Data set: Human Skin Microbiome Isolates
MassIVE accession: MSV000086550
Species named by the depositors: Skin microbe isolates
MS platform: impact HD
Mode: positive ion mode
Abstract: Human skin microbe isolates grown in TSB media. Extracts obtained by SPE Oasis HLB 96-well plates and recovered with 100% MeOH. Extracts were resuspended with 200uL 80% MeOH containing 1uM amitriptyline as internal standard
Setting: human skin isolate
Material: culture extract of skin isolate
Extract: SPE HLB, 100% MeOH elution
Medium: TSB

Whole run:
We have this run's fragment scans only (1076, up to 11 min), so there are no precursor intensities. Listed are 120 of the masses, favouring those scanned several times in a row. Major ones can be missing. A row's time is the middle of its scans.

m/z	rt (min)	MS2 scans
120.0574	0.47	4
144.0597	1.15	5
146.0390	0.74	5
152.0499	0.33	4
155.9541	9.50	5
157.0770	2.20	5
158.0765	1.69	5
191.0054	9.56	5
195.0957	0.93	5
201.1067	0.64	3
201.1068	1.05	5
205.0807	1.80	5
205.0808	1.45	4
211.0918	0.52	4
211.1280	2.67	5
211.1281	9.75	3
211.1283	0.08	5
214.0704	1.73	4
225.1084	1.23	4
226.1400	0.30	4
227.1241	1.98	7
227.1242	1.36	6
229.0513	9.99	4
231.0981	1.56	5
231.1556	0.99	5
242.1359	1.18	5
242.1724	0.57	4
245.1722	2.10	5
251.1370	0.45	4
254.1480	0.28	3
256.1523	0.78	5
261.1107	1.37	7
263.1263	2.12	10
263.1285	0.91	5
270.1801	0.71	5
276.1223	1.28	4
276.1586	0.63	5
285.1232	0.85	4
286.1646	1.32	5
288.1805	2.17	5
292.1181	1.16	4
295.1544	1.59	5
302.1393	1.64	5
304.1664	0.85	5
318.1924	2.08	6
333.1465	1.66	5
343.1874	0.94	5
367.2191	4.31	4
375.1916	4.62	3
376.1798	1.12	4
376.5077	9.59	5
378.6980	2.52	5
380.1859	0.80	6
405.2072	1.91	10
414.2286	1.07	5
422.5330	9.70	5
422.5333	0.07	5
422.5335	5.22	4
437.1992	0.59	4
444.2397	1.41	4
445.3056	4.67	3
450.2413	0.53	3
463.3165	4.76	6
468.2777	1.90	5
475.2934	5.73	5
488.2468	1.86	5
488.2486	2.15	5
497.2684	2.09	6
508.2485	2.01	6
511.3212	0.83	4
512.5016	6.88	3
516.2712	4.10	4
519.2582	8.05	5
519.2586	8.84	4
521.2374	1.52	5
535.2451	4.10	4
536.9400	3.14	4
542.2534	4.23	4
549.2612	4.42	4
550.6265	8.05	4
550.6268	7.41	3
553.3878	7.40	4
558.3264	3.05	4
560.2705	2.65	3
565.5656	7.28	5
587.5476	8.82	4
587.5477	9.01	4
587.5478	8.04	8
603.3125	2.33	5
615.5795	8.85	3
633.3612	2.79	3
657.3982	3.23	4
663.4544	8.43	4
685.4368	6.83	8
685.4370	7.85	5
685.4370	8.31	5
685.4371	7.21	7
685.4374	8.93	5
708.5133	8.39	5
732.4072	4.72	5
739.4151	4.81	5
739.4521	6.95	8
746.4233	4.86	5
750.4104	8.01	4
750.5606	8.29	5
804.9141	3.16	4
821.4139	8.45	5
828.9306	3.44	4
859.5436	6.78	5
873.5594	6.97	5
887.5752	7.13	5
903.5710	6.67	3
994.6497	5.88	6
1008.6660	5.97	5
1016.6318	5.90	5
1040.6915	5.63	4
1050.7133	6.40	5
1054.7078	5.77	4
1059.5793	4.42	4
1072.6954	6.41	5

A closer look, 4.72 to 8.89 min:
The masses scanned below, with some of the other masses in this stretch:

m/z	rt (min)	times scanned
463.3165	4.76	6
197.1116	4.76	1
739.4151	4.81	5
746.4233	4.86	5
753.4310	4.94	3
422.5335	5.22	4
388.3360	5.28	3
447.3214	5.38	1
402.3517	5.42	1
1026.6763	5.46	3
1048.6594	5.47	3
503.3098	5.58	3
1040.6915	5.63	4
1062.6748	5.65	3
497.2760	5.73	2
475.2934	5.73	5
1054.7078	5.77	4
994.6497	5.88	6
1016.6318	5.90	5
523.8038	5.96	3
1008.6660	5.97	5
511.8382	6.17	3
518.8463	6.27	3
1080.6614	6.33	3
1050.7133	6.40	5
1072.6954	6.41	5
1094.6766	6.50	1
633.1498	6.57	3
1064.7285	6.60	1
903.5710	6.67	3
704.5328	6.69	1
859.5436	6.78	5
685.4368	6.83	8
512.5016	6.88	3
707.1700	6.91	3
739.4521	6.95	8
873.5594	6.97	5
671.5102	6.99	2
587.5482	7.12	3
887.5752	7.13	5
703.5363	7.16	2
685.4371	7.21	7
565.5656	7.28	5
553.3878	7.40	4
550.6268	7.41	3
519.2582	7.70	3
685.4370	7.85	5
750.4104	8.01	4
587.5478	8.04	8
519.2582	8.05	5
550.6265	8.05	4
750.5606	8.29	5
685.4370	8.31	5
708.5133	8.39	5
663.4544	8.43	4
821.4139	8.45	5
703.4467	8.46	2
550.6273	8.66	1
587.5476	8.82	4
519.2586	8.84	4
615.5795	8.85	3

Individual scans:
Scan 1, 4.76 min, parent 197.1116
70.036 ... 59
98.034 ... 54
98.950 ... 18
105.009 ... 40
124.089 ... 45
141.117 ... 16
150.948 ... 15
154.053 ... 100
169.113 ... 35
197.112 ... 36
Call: No formula scored well. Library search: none.

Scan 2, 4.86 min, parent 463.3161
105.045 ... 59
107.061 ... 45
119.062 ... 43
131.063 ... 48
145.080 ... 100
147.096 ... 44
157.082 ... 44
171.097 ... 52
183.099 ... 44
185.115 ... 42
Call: By mass alone: 107.061 C6H7N2+, 105.045 C6H5N2+. No formula scored well. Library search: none.

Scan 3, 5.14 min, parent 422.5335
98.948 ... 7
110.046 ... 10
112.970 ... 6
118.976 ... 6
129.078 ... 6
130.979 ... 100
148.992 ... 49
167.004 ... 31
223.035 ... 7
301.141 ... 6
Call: Likely inorganic or metal-containing ion. (p = 0.80)

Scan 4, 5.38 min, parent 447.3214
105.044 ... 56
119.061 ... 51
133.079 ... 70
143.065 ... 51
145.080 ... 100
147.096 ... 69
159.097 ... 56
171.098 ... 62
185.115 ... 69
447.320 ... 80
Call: By mass alone: 105.044 C6H5N2+. No formula scored well. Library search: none.

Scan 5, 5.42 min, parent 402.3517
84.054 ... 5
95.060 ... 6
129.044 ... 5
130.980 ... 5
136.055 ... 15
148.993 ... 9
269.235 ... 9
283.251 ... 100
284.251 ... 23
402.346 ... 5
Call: By mass alone: 129.044 C8H5N2+, 95.060 C5H7N2+. No formula scored well. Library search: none.

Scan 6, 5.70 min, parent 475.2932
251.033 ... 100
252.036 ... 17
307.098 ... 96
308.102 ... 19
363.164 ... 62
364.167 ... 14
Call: Ion formula probably C26H35N8O+. Another ion of the same compound would help confirm this. Some main peaks are unassigned, so the spectrum may be mixed.

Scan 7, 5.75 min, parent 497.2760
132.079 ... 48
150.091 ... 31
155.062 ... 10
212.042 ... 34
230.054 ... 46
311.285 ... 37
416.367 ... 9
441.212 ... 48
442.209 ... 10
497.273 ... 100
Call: Ion formula probably C27H37N4O5+. A better scan would help confirm this. (p = 0.70).
Peak formulas, by exact mass: 150.091 C9H12NO+; 212.042 C8H8N2O5+•; 441.212 C23H29N4O5+ (C4H8 lost); 497.273 C27H37N4O5+ (precursor)

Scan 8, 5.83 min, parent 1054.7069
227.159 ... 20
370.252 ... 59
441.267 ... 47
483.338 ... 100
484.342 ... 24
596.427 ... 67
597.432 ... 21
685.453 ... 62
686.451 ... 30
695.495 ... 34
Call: No formula scored well. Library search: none. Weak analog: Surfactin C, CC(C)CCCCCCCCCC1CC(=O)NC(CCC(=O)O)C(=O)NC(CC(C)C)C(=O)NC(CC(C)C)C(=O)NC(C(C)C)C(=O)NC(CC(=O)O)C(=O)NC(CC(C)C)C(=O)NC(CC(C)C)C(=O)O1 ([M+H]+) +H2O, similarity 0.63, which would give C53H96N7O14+.

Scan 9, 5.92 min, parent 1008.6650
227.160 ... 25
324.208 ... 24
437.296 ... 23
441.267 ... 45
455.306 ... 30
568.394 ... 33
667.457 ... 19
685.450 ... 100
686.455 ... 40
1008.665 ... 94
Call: No formula scored well. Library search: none. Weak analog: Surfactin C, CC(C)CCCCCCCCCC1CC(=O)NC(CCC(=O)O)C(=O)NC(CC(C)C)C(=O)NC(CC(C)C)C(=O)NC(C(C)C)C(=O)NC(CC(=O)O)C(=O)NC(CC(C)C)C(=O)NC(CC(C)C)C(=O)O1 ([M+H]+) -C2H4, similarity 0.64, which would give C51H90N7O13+.

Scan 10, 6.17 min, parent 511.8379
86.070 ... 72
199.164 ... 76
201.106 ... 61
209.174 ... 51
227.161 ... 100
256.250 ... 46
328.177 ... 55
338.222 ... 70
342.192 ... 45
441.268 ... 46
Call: No formula scored well. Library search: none.

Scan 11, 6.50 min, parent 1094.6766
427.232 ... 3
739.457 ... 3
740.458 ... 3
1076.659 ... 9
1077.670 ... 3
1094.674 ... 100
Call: Ion formula probably C58H92N7O13+. A better scan would help confirm this. (p = 0.69).
Peak formulas, by exact mass: 427.232 C22H35O8+; 739.457 C47H63O7+; 1077.670 C58H91N7O12+•; 1094.674 C58H92N7O13+ (precursor)
Chance of each structure for C58H91N7O13 [M+H]+: CNCC(CC(c1c[nH]cn1)C1NC(=O)C2(CCCC2)C1CC1C(O)C(OC2OCC(O)C(O)C2O)C(C)(CO)C2CCC3(C)C(CC=C4C5CC(C)(CO)CCC5(C(=O)O)C(CO)C(Cc5cnc[nH]5)C43C)C12C)C(N)O: 11%; none of these: 89%

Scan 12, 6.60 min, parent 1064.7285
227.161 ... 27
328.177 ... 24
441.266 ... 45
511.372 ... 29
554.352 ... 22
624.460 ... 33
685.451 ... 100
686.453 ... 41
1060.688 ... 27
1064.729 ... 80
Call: No formula scored well. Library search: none. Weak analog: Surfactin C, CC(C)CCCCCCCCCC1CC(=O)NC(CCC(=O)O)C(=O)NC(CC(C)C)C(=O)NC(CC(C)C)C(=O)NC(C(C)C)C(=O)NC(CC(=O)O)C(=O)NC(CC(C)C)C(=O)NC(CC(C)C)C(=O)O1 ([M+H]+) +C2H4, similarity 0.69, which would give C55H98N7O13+.

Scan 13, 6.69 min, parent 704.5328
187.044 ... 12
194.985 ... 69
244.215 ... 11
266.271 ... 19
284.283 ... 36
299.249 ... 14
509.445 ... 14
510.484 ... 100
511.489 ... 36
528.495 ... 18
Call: Ion formula probably C38H74NO10+. Another ion of the same compound would help confirm this.

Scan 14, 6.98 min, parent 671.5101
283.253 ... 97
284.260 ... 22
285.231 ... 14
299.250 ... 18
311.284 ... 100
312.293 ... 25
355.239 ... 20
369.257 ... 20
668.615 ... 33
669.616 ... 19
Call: Ion formula probably C38H71O9+. Another ion of the same compound would help confirm this. Some main peaks are unassigned, so the spectrum may be mixed.

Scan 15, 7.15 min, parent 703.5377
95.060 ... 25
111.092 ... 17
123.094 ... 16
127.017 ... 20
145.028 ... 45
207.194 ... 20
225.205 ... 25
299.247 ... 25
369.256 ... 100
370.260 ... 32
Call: By mass alone: 111.092 C6H11N2+, 95.060 C5H7N2+. No formula scored well. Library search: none.

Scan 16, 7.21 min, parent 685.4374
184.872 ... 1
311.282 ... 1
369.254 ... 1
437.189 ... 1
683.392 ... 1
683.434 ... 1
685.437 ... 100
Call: Ion formula probably C37H67O7P2+. A better scan would help confirm this.

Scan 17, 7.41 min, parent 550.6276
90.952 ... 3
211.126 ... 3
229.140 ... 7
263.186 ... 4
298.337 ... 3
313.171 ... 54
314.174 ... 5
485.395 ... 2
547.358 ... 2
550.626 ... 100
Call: Likely inorganic or metal-containing ion. A better scan would help confirm this. (p = 0.76)

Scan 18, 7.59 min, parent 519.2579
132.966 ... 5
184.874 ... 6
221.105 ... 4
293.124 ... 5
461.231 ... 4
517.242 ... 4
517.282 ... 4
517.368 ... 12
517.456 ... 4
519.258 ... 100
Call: Ion formula probably C27H34F3N4O3+. A better scan would help confirm this.

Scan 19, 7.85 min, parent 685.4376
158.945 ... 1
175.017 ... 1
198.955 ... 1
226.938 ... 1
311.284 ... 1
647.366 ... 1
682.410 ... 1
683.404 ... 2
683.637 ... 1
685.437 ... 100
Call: The ion is C42H63NaO4P+. Another ion of the same compound would help confirm this.

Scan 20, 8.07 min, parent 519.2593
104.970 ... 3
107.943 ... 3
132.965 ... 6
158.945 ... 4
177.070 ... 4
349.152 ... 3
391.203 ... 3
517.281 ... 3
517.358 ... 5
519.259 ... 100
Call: Ion formula probably C27H34F3N4O3+. A better scan would help confirm this.

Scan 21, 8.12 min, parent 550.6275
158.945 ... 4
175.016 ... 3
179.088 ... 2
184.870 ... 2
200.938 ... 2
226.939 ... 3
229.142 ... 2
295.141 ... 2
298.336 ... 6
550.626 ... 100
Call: Likely inorganic or metal-containing ion. A better scan would help confirm this. (p = 0.77)

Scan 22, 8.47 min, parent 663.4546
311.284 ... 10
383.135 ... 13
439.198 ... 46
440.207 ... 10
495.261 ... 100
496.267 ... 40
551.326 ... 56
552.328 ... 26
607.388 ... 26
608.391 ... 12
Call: The ion is C42H64O4P+. A better scan would help confirm this.

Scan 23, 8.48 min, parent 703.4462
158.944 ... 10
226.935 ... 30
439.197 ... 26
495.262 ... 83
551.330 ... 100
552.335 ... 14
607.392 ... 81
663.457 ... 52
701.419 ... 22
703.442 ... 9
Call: Ion formula probably C42H65NaO5P+.

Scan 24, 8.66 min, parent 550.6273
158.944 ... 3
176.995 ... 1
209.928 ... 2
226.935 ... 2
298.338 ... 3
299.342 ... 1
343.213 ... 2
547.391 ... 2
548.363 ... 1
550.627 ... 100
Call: Likely inorganic or metal-containing ion. A better scan would help confirm this. (p = 0.78)

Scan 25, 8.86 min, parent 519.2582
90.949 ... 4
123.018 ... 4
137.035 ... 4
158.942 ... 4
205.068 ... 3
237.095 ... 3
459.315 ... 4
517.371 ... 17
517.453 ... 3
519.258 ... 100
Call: The ion is C27H34F3N4O3+. A better scan would help confirm this.

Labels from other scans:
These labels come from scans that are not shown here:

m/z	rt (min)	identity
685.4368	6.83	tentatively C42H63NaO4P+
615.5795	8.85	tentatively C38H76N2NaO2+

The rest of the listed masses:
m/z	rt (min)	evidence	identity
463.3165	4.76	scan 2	no label
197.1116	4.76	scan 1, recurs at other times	no label (perhaps background, or a peak's tail)
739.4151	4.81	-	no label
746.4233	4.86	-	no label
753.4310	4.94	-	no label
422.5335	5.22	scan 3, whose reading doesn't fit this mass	no label
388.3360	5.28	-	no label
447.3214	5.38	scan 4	no label
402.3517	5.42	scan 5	no label
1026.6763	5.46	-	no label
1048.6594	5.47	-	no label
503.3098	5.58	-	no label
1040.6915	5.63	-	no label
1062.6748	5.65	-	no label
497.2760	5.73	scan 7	tentatively C27H37N4O5+
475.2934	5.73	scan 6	tentatively C26H35N8O+ (the spectrum may be mixed)
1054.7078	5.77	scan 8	no label
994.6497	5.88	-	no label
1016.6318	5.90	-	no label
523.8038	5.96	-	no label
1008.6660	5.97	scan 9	no label
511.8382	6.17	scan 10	no label
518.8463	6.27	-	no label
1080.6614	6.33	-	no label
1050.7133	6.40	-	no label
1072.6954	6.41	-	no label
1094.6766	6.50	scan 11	tentatively C58H92N7O13+
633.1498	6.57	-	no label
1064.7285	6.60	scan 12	no label
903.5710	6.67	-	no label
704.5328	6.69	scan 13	tentatively C38H74NO10+
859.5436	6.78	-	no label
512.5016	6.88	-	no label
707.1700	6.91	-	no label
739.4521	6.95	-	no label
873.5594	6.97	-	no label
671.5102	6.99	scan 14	tentatively C38H71O9+ (the spectrum may be mixed)
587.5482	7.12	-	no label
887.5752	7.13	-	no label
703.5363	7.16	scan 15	no label
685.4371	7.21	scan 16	tentatively C37H67O7P2+
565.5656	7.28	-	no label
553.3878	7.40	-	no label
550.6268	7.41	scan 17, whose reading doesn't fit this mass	no label
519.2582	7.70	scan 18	tentatively C27H34F3N4O3+
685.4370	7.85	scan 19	probably C42H63NaO4P+
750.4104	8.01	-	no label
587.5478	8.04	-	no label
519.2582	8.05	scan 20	tentatively C27H34F3N4O3+
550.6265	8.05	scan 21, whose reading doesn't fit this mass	no label
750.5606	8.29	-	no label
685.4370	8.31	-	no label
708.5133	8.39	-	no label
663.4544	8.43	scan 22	probably C42H64O4P+
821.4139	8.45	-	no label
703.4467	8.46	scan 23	tentatively C42H65NaO5P+
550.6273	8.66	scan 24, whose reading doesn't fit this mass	no label
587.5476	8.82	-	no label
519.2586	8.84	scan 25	probably C27H34F3N4O3+